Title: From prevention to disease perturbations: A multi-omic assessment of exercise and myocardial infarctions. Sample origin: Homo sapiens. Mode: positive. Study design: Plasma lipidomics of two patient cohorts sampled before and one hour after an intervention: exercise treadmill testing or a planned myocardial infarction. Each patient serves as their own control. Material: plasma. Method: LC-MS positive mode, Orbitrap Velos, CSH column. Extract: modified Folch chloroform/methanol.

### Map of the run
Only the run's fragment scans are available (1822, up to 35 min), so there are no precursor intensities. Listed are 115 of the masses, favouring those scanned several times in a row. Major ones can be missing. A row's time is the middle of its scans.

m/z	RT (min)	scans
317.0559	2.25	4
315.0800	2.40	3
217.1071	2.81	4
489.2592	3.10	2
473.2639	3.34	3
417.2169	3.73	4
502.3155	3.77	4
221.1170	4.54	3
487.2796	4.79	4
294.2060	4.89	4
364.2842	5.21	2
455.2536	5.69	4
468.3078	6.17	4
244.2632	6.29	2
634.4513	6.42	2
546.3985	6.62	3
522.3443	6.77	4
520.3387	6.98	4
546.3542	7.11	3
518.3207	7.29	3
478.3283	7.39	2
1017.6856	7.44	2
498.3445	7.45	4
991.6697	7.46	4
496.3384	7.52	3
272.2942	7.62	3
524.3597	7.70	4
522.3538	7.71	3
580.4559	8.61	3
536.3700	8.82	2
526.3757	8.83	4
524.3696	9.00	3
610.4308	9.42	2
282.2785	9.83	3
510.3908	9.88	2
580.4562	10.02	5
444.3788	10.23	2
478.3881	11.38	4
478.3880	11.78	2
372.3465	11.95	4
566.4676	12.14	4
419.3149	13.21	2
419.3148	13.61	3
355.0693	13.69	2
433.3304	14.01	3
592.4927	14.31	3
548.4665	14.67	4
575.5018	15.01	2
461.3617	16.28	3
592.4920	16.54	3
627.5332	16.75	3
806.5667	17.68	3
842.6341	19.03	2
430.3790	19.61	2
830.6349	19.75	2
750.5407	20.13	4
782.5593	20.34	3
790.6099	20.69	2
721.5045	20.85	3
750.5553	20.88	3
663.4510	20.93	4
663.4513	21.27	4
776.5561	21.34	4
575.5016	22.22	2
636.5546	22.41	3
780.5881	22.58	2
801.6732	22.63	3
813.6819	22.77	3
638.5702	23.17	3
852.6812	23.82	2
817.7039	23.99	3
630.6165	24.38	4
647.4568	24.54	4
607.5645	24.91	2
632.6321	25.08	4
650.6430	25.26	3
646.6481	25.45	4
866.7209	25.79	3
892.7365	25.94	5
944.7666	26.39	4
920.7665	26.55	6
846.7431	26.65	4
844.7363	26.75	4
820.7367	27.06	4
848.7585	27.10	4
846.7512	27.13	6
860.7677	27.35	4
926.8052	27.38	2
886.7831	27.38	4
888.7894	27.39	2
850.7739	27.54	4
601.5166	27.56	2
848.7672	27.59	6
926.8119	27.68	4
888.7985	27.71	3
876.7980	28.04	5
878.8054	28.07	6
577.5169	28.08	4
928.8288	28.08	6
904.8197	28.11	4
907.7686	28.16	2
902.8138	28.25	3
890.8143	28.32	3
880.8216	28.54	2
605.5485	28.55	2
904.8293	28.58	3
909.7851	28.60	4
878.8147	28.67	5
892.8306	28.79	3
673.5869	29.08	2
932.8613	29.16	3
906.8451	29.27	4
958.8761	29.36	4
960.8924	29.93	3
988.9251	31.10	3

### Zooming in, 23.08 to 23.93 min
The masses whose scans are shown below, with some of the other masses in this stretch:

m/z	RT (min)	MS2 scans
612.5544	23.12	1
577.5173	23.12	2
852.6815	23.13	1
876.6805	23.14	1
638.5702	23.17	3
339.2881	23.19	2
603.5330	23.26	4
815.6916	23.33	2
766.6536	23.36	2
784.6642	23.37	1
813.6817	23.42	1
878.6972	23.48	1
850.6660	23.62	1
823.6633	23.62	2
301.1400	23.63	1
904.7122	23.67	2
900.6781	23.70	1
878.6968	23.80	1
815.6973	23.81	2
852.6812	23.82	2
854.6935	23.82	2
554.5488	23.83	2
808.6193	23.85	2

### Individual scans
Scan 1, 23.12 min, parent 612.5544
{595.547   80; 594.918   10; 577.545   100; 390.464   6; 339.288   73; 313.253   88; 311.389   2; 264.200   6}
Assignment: Tentative composition C37H74NO5+. Likely class: Glycerolipids. A better scan would help confirm this.
Peak formulas, by exact mass:
- 313.253 C22H33O+
- 339.288 C21H39O3+

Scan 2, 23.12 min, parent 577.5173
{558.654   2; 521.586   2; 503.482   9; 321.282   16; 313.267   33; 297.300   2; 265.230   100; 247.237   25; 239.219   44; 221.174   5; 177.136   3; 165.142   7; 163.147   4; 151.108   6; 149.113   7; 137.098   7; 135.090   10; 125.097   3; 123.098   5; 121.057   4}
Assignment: Tentative composition C37H69O4+. Much of the strong signal is not assigned to this ion.

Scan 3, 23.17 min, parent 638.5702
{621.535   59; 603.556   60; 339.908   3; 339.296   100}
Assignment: Ion formula C39H76NO5+; adduct and structure open. A better scan would help confirm this.

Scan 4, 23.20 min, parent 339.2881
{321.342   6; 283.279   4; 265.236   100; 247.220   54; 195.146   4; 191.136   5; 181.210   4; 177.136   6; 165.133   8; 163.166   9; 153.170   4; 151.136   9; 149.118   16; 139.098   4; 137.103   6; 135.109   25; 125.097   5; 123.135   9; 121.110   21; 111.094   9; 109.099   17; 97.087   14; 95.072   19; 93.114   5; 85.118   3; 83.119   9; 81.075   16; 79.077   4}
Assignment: Ion formula C21H39O3+; adduct and structure open. A better scan would help confirm this. Much of the strong signal is not assigned to this ion.

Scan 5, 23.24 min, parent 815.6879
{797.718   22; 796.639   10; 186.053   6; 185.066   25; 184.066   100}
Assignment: Tentative composition C47H94N2O6P+. What was isolated is the M+2 isotope of that ion.

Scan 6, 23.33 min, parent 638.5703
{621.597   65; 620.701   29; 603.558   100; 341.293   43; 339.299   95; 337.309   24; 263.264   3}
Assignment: Ion formula C39H76NO5+; adduct and structure open. A better scan would help confirm this. Much of the strong signal is not assigned to this ion.

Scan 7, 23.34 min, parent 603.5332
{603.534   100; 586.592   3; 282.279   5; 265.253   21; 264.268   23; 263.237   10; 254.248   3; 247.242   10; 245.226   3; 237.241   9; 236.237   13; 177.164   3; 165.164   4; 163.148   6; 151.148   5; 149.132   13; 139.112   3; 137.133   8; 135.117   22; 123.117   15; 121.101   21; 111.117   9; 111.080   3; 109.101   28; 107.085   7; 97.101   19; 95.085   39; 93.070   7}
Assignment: Ion C39H71O4+, likely [M+H-H2O]+ of C39H72O5; structure open. Likely class: Glycerolipids.
Peak formulas, by exact mass:
- 93.070 C7H9+
- 95.085 C7H11+
- 97.101 C7H13+
- 107.085 C8H11+
- 109.101 C8H13+
- 111.080 C7H11O+
- 111.117 C8H15+
- 121.101 C9H13+
- 123.117 C9H15+
- 135.117 C10H15+
- 137.133 C10H17+
- 139.112 C9H15O+
- 149.132 C11H17+
- 151.148 C11H19+
- 163.148 C12H19+
- 165.164 C12H21+
- 177.164 C13H21+
- 245.226 C18H29+
- 247.242 C18H31+
- 263.237 C18H31O+
- 265.253 C18H33O+
- 603.534 precursor

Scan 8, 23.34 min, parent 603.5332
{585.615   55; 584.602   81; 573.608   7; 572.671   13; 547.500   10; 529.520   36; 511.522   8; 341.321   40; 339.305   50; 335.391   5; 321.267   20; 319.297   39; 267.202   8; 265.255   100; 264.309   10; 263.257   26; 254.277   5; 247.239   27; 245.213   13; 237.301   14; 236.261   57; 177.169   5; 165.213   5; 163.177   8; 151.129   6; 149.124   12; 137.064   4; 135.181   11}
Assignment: Tentative composition C39H71O4+. A better scan would help confirm this. Much of the strong signal is not assigned to this ion.

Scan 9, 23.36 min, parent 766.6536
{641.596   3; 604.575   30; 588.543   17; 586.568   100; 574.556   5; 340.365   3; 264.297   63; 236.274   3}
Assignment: Ion formula C46H88NO7+; adduct and structure open. A better scan would help confirm this.

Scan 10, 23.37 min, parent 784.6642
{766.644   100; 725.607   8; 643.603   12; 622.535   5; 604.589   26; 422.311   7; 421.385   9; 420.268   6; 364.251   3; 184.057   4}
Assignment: Tentative composition C46H90NO8+.

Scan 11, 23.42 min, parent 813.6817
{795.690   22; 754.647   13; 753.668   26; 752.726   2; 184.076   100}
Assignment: Probably SM 42:2;O2, C47H93N2O6P, as [M+H]+.
Peak formulas, by exact mass:
- 184.076 C12H10NO+
- 754.647 C45H89NO5P+ loss of C2H5NO

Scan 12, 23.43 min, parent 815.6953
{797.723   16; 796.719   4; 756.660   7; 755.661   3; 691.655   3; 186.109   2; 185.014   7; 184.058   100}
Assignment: Tentative composition C47H96N2O6P+. Much of the strong signal is not assigned to this ion.

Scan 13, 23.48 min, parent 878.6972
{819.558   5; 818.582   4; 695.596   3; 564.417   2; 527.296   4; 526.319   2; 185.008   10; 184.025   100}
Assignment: Tentative composition C52H97NO7P+. A better scan would help confirm this.

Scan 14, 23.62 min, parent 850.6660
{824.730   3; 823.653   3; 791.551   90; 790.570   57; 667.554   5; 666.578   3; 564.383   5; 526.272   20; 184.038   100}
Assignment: A weak lead: PC 42:3, C50H94NO8P, [M+H-H2O]+. Much of the strong signal is not assigned to this ion.

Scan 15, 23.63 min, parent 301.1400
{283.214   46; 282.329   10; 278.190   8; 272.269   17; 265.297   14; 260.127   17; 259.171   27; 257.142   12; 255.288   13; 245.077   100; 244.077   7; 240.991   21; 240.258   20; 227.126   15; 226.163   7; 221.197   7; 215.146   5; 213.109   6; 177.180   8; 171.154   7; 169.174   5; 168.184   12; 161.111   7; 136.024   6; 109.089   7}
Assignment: Tentative composition C16H22NaO4+. A better scan would help confirm this.

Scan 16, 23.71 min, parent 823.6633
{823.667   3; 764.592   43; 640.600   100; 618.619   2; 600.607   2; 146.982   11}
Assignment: Ion C46H93N2NaO6P+, likely [M+Na]+ of C46H93N2O6P; structure open. Likely class: Sphingolipids.
Peak formulas, by exact mass:
- 146.982 C2H5NaO4P+
- 764.592 C43H84NNaO6P+ loss of C3H9N
- 823.667 precursor

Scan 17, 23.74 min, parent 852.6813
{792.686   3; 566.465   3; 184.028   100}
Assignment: Tentative composition C50H95NO7P+.
Peak formulas, by exact mass:
- 184.028 C8H9O3P+•

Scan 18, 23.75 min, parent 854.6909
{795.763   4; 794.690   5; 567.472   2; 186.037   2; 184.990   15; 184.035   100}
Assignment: Tentative composition C50H95NO7P+. What was isolated is the M+2 isotope of that ion.

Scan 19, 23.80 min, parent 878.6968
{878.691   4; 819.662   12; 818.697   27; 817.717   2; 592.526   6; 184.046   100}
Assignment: Tentative composition C52H97NO7P+. A better scan would help confirm this.

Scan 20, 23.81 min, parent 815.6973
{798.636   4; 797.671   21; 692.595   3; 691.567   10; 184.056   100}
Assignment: Tentative composition C47H96N2O6P+. Much of the strong signal is not assigned to this ion.

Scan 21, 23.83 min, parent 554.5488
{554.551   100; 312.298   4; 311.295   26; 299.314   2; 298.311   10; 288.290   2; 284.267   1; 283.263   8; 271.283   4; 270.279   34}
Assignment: Tentative composition C35H72NO3+. A better scan would help confirm this.
Peak formulas, by exact mass:
- 270.279 C17H36NO+
- 283.263 C18H35O2+
- 288.290 C17H38NO2+
- 298.311 C19H40NO+
- 311.295 C20H39O2+
- 554.551 precursor

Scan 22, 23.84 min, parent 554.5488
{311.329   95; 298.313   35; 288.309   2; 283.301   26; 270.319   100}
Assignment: Tentative composition C35H72NO3+.

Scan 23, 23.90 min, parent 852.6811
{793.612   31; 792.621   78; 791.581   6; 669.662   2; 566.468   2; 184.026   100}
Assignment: Tentative composition C50H95NO7P+. A better scan would help confirm this.

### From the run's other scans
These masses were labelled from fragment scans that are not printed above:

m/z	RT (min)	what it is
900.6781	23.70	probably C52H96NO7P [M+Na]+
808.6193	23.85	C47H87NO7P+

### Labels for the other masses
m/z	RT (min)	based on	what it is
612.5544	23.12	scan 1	tentatively C37H74NO5+
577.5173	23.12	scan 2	tentatively C37H69O4+ (the spectrum may be mixed)
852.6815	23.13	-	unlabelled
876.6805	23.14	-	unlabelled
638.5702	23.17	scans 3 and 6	probably C39H76NO5+
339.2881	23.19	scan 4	probably C21H39O3+ (the spectrum may be mixed)
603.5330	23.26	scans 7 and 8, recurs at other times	probably C39H72O5 [M+H-H2O]+ (perhaps background, or a peak's tail)
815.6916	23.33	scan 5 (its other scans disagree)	perhaps an isotope peak of C47H94N2O6P+
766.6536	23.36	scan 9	probably C46H88NO7+
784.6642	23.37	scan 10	tentatively C46H90NO8+
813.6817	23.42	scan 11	likely SM 42:2;O2, C47H93N2O6P [M+H]+
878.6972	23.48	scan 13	tentatively C52H97NO7P+
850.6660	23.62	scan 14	tentatively PC 42:3, C50H94NO8P [M+H-H2O]+ (the spectrum may be mixed)
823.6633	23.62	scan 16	probably C46H93N2O6P [M+Na]+
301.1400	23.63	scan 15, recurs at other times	tentatively C16H22NaO4+ (perhaps background, or a peak's tail)
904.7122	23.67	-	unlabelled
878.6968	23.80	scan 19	tentatively C52H97NO7P+
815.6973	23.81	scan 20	tentatively C47H96N2O6P+ (the spectrum may be mixed)
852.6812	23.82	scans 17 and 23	tentatively C50H95NO7P+
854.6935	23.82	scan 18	perhaps an isotope peak of C50H95NO7P+
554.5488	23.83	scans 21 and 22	tentatively C35H72NO3+